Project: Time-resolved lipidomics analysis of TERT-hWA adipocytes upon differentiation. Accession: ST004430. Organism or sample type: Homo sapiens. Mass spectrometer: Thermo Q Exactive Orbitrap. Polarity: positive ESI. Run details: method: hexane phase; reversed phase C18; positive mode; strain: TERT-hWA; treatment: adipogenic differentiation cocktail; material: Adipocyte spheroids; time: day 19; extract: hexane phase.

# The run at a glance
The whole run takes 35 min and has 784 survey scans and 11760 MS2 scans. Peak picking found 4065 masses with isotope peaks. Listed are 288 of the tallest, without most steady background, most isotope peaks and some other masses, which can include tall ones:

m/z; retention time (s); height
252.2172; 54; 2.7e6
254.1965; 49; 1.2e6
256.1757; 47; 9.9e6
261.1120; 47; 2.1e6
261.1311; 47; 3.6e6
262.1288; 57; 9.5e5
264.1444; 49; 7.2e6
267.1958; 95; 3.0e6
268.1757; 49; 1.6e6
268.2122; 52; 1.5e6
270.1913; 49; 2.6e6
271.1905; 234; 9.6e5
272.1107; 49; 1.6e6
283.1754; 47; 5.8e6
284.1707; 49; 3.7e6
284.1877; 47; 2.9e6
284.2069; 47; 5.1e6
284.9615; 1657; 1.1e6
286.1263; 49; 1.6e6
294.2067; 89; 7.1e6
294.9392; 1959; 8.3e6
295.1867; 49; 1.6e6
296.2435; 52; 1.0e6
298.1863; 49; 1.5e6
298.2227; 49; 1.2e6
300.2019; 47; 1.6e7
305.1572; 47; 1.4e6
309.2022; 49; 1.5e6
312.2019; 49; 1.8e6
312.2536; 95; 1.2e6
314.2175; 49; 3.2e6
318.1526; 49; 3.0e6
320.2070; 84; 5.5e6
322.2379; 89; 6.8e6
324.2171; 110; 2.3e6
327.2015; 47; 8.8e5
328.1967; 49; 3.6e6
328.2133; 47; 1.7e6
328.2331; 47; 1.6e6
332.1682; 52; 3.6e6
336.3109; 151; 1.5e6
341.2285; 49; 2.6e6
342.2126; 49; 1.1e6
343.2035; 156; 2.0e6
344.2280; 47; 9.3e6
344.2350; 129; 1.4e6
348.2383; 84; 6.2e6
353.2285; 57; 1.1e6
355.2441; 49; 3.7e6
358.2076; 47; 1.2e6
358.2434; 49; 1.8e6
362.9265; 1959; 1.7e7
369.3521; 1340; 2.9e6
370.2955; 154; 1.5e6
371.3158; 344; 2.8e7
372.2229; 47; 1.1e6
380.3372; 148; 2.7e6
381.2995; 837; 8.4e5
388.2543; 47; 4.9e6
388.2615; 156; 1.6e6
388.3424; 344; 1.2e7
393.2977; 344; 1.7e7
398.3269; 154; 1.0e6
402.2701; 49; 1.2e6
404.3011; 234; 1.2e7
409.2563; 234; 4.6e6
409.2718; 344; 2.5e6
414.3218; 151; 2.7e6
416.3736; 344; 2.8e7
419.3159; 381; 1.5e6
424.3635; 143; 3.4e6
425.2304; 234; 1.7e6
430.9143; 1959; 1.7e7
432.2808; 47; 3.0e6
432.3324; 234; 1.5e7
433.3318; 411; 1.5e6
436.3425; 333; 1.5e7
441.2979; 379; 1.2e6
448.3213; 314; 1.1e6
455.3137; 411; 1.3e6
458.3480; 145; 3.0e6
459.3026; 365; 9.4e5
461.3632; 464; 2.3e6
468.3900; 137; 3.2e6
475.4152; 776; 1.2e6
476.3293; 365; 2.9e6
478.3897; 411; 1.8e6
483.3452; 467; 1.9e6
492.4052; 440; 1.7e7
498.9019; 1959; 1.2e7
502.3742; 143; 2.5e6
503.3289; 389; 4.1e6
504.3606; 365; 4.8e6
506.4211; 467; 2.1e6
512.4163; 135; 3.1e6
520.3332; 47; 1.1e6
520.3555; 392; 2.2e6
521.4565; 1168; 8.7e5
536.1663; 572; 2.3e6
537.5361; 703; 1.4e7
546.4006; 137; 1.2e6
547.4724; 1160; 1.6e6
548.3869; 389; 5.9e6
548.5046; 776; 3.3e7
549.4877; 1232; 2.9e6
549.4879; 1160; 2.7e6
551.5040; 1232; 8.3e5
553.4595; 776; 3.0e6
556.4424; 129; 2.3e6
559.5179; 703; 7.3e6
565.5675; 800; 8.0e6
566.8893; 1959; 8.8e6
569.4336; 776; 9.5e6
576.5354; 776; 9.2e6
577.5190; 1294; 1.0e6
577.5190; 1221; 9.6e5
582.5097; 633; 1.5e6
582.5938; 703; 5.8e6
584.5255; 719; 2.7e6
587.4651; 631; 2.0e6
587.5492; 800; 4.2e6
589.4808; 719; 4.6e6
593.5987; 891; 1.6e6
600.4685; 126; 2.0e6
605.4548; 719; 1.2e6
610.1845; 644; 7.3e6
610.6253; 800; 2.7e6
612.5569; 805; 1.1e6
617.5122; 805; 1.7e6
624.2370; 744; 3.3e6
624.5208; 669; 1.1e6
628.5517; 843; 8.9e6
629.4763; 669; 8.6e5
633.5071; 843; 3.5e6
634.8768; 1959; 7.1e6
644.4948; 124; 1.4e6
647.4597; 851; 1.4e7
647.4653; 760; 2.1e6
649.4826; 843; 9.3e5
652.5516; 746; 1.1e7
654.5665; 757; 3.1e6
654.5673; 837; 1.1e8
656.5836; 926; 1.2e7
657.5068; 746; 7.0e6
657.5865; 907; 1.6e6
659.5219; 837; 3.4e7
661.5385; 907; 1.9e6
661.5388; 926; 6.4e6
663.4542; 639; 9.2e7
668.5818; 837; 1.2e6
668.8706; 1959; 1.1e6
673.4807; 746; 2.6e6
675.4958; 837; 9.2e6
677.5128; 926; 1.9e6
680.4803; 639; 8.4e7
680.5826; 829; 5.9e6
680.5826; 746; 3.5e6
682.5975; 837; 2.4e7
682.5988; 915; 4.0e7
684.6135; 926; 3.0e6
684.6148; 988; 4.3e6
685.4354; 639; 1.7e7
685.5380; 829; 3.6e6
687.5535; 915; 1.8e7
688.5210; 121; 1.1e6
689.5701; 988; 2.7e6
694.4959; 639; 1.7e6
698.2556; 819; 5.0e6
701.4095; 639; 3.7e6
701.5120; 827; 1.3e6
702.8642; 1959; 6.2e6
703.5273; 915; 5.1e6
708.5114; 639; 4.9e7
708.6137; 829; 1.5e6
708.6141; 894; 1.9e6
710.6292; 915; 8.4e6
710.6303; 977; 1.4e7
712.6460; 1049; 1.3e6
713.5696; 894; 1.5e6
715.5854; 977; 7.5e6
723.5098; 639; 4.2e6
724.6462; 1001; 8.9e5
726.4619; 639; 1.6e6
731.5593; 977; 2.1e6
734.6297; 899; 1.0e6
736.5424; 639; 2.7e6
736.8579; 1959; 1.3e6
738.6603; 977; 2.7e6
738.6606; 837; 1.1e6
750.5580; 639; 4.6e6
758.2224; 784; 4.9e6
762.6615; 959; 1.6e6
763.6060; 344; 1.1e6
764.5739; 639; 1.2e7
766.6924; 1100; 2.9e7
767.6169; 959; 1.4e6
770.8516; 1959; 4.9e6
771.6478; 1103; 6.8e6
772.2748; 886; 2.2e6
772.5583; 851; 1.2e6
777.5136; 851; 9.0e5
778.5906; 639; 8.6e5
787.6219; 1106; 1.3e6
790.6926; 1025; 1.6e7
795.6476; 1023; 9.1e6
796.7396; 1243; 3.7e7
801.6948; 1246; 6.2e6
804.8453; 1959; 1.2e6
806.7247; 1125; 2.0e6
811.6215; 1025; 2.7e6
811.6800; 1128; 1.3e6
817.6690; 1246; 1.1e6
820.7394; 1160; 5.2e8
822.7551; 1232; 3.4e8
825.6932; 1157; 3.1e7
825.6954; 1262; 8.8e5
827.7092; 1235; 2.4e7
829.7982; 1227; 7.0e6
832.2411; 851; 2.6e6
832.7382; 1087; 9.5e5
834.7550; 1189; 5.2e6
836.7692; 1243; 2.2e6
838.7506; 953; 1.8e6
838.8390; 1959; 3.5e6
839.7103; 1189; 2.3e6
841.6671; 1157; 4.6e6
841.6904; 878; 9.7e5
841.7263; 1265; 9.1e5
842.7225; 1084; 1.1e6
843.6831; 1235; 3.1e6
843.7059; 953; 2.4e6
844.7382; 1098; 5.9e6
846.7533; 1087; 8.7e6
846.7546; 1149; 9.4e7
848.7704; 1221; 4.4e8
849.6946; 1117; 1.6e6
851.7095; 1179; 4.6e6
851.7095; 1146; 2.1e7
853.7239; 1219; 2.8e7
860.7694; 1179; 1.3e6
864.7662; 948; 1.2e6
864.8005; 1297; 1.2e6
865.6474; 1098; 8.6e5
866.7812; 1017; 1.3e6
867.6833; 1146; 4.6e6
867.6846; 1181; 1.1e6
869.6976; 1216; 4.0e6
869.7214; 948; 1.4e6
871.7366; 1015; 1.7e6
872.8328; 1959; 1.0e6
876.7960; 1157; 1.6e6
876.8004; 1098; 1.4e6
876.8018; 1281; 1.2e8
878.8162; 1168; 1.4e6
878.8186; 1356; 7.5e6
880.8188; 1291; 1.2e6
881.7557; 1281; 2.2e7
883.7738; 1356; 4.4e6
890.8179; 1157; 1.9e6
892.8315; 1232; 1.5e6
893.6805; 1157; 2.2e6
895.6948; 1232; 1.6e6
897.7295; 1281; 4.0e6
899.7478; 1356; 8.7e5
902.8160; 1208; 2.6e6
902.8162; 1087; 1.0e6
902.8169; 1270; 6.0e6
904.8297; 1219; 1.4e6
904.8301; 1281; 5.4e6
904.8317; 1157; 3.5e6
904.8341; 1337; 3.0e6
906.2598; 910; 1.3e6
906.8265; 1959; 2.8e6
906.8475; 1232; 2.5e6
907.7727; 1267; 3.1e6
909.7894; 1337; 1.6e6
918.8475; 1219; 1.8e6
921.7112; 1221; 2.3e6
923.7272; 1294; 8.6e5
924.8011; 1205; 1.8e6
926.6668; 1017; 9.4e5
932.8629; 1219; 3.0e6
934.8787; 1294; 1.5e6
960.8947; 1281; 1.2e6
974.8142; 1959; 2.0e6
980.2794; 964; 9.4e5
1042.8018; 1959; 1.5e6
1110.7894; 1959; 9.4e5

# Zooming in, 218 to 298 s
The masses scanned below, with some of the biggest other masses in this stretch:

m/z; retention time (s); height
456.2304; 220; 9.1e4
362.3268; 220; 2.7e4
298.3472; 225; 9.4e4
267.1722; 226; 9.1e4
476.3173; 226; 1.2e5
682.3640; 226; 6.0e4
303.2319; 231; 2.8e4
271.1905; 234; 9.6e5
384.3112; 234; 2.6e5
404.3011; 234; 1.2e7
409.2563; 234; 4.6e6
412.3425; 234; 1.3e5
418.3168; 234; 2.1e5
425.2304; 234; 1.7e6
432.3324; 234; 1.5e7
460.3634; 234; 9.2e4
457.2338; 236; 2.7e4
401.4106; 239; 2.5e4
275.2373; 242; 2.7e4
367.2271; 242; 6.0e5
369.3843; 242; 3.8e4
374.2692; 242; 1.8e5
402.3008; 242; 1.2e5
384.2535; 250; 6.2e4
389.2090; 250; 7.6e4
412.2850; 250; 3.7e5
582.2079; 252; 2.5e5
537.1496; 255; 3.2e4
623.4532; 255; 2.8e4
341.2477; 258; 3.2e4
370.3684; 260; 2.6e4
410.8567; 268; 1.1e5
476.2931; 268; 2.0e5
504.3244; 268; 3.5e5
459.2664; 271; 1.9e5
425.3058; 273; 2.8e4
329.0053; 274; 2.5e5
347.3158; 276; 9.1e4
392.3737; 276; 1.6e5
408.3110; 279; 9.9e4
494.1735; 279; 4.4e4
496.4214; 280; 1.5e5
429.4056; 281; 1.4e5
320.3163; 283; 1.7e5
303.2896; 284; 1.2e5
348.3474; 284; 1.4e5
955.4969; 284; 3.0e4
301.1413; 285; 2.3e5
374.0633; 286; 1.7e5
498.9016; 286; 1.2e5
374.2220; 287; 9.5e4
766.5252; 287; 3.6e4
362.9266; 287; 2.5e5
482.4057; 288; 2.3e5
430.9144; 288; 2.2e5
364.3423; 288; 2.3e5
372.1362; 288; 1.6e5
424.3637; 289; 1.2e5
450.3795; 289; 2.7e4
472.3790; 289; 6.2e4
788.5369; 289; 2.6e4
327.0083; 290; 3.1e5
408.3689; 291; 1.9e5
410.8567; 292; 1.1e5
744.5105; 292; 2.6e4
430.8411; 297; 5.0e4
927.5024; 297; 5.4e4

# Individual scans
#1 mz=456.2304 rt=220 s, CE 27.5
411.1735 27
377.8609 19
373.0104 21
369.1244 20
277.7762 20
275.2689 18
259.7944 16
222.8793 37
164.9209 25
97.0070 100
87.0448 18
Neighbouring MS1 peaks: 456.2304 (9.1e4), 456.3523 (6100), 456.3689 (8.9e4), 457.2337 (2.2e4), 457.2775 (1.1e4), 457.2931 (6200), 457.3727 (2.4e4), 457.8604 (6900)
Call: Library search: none. No formula scored well. Low-mass fragments fit 87.0448 C4H7O2+. The spectrum may be mixed.

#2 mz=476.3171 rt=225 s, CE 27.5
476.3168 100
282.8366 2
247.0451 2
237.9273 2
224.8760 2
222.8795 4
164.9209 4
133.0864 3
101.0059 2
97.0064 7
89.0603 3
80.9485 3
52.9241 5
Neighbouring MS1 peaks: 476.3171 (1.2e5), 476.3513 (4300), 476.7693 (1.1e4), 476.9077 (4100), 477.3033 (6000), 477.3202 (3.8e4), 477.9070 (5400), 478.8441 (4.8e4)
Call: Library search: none. No formula scored well. Low-mass fragments fit 133.0864 C6H13O3+, 89.0603 C4H9O2+. Commonly read as 133.0864 (polyethylene glycol unit), 89.0603 (polyethylene glycol unit), though other structures fit.

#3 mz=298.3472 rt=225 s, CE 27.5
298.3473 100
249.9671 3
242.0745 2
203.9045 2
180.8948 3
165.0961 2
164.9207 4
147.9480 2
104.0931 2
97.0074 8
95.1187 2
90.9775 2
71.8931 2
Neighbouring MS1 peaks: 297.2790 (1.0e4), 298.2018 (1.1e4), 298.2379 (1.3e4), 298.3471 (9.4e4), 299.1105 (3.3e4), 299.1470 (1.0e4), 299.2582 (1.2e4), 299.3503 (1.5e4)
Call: Ion formula probably C20H44N+.

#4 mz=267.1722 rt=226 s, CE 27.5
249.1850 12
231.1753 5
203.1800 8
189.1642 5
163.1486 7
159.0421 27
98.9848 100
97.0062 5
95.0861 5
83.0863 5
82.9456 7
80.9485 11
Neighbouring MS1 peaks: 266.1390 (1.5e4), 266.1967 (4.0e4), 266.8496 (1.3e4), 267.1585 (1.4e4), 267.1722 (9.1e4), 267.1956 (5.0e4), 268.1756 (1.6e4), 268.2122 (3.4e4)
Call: [M+H]+ of C12H27O4P; probably Tributyl phosphate, CCCCOP(=O)(OCCCC)OCCCC or a near isomer. (p = 0.70) Class: Organic phosphoric acids and derivatives. The spectrum may be mixed.
Peak formulas, by exact mass: 83.0863: C6H11+ | 95.0861: C7H11+ | 97.0062: CH6O3P+ | 98.9848: H4O4P+ | 163.1486: C12H19+
Structure candidates for C12H27O4P [M+H]+, most likely first: 37% Tributyl phosphate, CCCCOP(=O)(OCCCC)OCCCC | 4% Triisobutyl phosphate, CC(C)COP(=O)(OCC(C)C)OCC(C)C | 59% none of these

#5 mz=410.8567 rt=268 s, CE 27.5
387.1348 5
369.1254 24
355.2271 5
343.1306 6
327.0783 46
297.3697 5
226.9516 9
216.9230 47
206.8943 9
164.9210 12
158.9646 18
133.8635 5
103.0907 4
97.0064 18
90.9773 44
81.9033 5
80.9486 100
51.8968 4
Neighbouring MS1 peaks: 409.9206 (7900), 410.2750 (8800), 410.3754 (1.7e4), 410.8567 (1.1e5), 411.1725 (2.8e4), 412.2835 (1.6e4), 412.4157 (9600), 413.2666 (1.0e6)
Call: Reads as salt cluster ion (C4H4O8Cl2Na7+). (p = 0.89)

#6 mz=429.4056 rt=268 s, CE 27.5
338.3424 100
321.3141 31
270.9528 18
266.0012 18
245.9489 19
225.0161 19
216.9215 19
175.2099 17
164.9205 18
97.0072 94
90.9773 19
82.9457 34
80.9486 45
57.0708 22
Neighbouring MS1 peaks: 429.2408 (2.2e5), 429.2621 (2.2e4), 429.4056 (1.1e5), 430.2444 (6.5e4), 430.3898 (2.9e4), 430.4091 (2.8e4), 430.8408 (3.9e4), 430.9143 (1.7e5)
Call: Ion formula probably C25H53N2O3+. Much of the strong signal is not assigned to this ion. The spectrum may be mixed.

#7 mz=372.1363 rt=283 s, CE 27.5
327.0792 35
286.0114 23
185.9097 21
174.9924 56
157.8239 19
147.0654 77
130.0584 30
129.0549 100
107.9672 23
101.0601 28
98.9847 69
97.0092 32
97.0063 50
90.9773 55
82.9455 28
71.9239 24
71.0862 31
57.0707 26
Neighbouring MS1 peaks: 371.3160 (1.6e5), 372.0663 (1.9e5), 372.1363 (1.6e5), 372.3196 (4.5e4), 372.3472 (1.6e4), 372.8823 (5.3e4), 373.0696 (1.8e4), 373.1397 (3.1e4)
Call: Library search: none. No formula scored well. Mass differences fit C2H7N to 327.0792. Low-mass fragments fit 129.0549 C6H9O3+, 101.0601 C5H9O2+, 71.0862 C5H11+. The spectrum may be mixed.

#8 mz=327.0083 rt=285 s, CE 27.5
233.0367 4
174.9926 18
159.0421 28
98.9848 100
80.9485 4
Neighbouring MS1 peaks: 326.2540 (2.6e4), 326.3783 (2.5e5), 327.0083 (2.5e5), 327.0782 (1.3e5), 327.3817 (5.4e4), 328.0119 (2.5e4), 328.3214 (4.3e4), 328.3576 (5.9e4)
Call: Ion formula probably C9H19Cl3O4P+.

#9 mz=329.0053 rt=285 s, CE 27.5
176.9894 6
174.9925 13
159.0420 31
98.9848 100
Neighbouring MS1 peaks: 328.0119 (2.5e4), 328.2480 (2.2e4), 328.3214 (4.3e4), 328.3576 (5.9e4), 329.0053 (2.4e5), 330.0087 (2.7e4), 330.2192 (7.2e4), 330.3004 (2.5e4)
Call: Ion formula probably C9H19Cl3O4P+. The selected precursor is its M+2 isotope peak.

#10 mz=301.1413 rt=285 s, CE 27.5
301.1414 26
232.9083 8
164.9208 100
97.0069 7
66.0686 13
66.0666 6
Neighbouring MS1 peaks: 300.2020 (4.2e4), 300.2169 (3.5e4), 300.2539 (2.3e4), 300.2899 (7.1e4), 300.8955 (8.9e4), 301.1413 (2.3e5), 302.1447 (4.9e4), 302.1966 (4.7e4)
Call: The ion is C16H22NaO4+. This ion alone may not settle the call. Much of the strong signal is not assigned to this ion.

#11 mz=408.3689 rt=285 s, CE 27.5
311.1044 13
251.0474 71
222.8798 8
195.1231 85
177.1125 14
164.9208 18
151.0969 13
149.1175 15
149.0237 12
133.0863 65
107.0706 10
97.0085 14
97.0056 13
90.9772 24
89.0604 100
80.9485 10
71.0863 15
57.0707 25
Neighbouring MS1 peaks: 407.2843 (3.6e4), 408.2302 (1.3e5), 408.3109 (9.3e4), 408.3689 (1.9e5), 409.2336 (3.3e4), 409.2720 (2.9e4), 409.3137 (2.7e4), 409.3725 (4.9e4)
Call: Ion formula probably C22H50NO5+. (p = 0.64) The spectrum may be mixed.
Peak formulas, by exact mass: 57.0707: C4H9+ | 71.0863: C5H11+ | 107.0706: C4H11O3+ | 149.1175: C7H17O3+ | 151.0969: C6H15O4+ | 195.1231: C8H19O5+
Structure candidates for C22H46O5 [M+NH4]+, most likely first: 39% 2-[2-[2-(2-tetradecoxyethoxy)ethoxy]ethoxy]ethanol, CCCCCCCCCCCCCCOCCOCCOCCOCCO | 3% CCCCCCCCCCCCC(C)OCCOCCOCCOCCO (in silico) | 58% none of these

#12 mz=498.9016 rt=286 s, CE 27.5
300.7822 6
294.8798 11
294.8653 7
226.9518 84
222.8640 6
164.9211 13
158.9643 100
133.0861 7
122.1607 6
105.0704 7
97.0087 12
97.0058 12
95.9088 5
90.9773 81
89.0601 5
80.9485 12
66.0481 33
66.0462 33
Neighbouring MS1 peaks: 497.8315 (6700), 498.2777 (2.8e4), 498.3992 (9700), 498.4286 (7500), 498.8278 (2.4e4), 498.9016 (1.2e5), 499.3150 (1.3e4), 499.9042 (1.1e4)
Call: Likely salt cluster ion. (p = 0.80)

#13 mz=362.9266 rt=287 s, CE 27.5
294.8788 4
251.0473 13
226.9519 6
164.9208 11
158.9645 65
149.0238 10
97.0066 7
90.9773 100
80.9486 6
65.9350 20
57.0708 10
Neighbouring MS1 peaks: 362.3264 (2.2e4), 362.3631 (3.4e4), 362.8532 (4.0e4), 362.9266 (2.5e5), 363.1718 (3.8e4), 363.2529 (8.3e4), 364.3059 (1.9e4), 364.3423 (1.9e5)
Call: Likely salt cluster ion. (p = 0.94)

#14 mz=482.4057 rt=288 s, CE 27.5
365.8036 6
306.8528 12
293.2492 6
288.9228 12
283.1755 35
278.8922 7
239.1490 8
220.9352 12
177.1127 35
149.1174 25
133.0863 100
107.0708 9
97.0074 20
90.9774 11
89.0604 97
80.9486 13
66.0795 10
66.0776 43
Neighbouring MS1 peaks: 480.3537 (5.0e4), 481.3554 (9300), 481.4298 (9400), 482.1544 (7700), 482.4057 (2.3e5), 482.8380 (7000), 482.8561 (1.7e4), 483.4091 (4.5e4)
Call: C25H56NO7+; most likely C25H52O7 as [M+NH4]+. No structure assigned. This scan alone may not settle the call. (p = 0.90).
Peak formulas, by exact mass: 107.0708: C4H11O3+ | 149.1174: C7H17O3+ | 239.1490: C10H23O6+ | 283.1755: C12H27O7+
Structure candidates for C25H52O7 [M+NH4]+, most likely first: 27% CCCCCCCCCCCCCOCCOCCOCCOCCOCCOCCO | 4% CCCCCCCCCCCC(C)OCCOCCOCCOCCOCCOCCO (in silico) | 69% none of these

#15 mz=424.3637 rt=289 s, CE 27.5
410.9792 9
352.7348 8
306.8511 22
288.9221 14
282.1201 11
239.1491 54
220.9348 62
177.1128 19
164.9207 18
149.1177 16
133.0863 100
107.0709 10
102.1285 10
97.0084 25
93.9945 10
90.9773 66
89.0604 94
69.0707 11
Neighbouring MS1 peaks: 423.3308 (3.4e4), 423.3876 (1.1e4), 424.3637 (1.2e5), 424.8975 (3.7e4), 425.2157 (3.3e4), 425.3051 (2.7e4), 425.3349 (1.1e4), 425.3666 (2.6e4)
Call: Tentatively Laureth-5, CCCCCCCCCCCCOCCOCCOCCOCCOCCO or a related isomer (C22H46O6, [M+NH4]+). (p = 0.59). Class: Organooxygen compounds.
Peak formulas, by exact mass: 69.0707: C5H9+ | 107.0709: C4H11O3+ | 149.1177: C7H17O3+ | 239.1491: C10H23O6+

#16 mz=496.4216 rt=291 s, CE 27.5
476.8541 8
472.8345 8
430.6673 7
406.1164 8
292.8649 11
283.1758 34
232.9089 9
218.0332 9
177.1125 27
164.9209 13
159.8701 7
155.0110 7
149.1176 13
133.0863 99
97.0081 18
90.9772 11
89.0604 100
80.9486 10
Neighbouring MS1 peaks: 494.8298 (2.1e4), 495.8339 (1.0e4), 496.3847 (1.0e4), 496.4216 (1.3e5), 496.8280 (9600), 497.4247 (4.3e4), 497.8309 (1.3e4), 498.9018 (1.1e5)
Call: C26H58NO7+; most likely C26H54O7 as [M+NH4]+. No structure assigned. This scan alone may not settle the call. (p = 0.85).
Peak formulas, by exact mass: 149.1176: C7H17O3+ | 283.1758: C12H27O7+
Structure candidates for C26H54O7 [M+NH4]+, most likely first: 28% 3,6,9,12,15,18-Hexaoxadotriacontan-1-ol, CCCCCCCCCCCCCCOCCOCCOCCOCCOCCOCCO | 5% CCCCCCCCCCCCC(C)OCCOCCOCCOCCOCCOCCO (in silico) | 67% none of these

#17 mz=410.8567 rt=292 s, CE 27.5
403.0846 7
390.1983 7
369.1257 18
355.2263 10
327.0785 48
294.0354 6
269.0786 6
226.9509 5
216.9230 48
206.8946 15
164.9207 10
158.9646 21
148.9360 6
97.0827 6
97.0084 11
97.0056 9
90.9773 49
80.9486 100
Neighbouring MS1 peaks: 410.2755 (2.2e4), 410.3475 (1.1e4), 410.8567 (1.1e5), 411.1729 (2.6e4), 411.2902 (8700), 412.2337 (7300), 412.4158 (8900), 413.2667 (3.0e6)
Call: Reads as salt cluster ion (C4H4O8Cl2Na7+). (p = 0.89)

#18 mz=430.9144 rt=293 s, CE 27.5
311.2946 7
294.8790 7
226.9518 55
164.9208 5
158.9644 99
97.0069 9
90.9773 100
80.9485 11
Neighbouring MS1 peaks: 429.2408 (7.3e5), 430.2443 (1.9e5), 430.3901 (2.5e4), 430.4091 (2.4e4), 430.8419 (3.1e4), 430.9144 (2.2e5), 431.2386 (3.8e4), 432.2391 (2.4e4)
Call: Likely salt cluster ion. (p = 0.84)

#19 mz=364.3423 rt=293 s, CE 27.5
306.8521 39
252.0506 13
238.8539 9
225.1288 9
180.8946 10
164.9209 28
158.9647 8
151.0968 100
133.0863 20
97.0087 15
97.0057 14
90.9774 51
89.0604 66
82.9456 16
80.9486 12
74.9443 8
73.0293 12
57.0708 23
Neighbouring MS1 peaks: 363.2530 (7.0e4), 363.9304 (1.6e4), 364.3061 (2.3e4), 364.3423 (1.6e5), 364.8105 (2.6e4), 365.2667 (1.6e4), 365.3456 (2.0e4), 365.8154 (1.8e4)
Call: Tentatively 2-[2-(2-tetradecoxyethoxy)ethoxy]ethanol, CCCCCCCCCCCCCCOCCOCCOCCO or a related isomer (C20H42O4, [M+NH4]+). (p = 0.57).
Peak formulas, by exact mass: 57.0708: C4H9+ | 73.0293: C3H5O2+ | 151.0968: C6H15O4+

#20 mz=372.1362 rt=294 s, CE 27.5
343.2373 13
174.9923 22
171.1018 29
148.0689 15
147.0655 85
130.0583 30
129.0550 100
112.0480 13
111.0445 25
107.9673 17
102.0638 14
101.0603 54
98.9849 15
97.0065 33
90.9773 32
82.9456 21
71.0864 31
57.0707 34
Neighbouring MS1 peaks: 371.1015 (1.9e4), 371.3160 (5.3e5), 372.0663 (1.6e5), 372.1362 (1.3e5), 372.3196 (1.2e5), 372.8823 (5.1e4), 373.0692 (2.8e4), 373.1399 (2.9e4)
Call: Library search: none. No formula scored well. Low-mass fragments fit 147.0655 C6H11O4+, 129.0550 C6H9O3+, 111.0445 C6H7O2+, 101.0603 C5H9O2+. The spectrum may be mixed.

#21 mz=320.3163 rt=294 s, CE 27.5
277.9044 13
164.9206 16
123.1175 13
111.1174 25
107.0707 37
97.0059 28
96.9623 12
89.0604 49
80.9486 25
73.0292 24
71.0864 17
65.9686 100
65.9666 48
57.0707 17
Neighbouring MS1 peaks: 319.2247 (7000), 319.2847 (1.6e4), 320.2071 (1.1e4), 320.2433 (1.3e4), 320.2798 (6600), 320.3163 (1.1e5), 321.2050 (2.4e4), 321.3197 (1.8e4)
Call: Ion formula probably C18H42NO3+. This scan alone may not settle the call. Much of the strong signal is not assigned to this ion.

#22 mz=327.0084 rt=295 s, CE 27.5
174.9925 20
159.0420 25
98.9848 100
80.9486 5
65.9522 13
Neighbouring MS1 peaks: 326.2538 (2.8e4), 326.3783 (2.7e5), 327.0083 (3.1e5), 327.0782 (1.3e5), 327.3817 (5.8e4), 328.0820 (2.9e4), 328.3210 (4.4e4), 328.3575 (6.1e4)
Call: Ion formula probably C9H19Cl3O4P+.

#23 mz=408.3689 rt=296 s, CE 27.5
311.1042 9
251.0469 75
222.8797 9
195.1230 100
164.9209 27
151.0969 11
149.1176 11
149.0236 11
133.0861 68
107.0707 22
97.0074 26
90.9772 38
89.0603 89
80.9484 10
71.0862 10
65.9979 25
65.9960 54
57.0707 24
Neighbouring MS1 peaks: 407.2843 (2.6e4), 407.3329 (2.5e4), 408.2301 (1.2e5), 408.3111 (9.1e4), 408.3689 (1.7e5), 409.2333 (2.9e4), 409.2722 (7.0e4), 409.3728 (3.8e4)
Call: Ion formula probably C22H50NO5+. (p = 0.64) The spectrum may be mixed.
Peak formulas, by exact mass: 57.0707: C4H9+ | 71.0862: C5H11+ | 107.0707: C4H11O3+ | 149.1176: C7H17O3+ | 151.0969: C6H15O4+ | 195.1230: C8H19O5+
Structure candidates for C22H46O5 [M+NH4]+, most likely first: 39% 2-[2-[2-(2-tetradecoxyethoxy)ethoxy]ethoxy]ethanol, CCCCCCCCCCCCCCOCCOCCOCCOCCO | 3% CCCCCCCCCCCCC(C)OCCOCCOCCOCCO (in silico) | 58% none of these

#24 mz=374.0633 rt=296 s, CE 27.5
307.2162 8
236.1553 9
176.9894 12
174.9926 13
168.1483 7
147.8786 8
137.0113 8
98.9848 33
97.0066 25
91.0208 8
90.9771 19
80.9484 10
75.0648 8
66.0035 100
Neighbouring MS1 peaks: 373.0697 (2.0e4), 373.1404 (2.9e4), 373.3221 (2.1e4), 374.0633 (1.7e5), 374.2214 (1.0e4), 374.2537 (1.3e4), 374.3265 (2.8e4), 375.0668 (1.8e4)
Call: Likely inorganic or metal-containing ion. This scan alone may not settle the call. (p = 0.78)

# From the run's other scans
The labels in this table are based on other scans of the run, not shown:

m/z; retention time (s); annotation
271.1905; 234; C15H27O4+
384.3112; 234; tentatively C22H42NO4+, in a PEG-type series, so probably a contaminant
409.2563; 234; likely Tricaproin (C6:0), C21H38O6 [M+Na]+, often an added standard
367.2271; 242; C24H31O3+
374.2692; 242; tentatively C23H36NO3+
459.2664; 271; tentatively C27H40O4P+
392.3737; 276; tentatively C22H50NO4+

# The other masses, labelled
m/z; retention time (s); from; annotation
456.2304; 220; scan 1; unknown
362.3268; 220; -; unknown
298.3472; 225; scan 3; tentatively C20H44N+
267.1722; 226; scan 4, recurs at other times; likely Tributyl phosphate or an isomer, C12H27O4P [M+H]+ (the spectrum may be mixed), usually a lab contaminant (perhaps background, or a peak's tail)
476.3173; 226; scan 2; unknown
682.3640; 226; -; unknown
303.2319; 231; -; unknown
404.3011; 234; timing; probably [M+NH4]+ of the molecule that gives 409.2563 (likely Tricaproin (C6:0)), often an added standard
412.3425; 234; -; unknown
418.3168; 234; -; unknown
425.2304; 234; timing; probably [M+K]+ of the molecule that gives 409.2563 (likely Tricaproin (C6:0)), often an added standard
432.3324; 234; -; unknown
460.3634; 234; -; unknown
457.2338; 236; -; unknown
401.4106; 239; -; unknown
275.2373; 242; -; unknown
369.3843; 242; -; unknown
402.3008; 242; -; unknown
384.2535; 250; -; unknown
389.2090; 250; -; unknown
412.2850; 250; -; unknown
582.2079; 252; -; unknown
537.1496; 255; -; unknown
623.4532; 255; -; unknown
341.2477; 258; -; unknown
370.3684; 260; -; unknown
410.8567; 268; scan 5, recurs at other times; probably a salt cluster ion (perhaps background, or a peak's tail)
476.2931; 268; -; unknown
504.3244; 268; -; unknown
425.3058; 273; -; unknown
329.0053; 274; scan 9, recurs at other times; perhaps an isotope peak of C9H19Cl3O4P+ (perhaps background, or a peak's tail)
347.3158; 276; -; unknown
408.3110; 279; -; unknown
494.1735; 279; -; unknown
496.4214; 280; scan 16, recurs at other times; probably C26H54O7 [M+NH4]+ (perhaps background, or a peak's tail)
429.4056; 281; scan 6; tentatively C25H53N2O3+ (the spectrum may be mixed)
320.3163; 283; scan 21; tentatively C18H42NO3+ (the spectrum may be mixed)
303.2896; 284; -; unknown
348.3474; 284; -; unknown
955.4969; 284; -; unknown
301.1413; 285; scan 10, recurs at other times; probably C16H22NaO4+ (the spectrum may be mixed) (perhaps background, or a peak's tail)
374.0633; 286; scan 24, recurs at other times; probably an inorganic or metal-containing ion (perhaps background, or a peak's tail)
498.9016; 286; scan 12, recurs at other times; probably a salt cluster ion (perhaps background, or a peak's tail)
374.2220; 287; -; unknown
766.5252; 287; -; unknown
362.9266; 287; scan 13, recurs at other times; probably a salt cluster ion (perhaps background, or a peak's tail)
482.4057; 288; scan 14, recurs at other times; probably C25H52O7 [M+NH4]+ (perhaps background, or a peak's tail)
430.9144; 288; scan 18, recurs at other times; probably a salt cluster ion (perhaps background, or a peak's tail)
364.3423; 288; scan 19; tentatively 2-[2-(2-tetradecoxyethoxy)ethoxy]ethanol or an isomer, C20H42O4 [M+NH4]+, usually a lab contaminant
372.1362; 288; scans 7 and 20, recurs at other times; unknown (perhaps background, or a peak's tail)
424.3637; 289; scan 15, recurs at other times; tentatively Laureth-5 or an isomer, C22H46O6 [M+NH4]+, usually a lab contaminant (perhaps background, or a peak's tail)
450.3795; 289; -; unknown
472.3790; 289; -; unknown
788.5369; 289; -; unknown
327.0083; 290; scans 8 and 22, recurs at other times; tentatively C9H19Cl3O4P+ (perhaps background, or a peak's tail)
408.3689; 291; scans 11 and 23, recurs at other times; tentatively C22H50NO5+ (the spectrum may be mixed) (perhaps background, or a peak's tail)
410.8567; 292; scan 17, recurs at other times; probably a salt cluster ion (perhaps background, or a peak's tail)
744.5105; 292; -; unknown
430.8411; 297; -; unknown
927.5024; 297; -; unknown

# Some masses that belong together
- At 234 s, 3 masses probably come from one molecule, likely Tricaproin (C6:0) (C21H38O6), often an added standard: 409.2563 [M+Na]+, 404.3011 [M+NH4]+ and 425.2304 [M+K]+.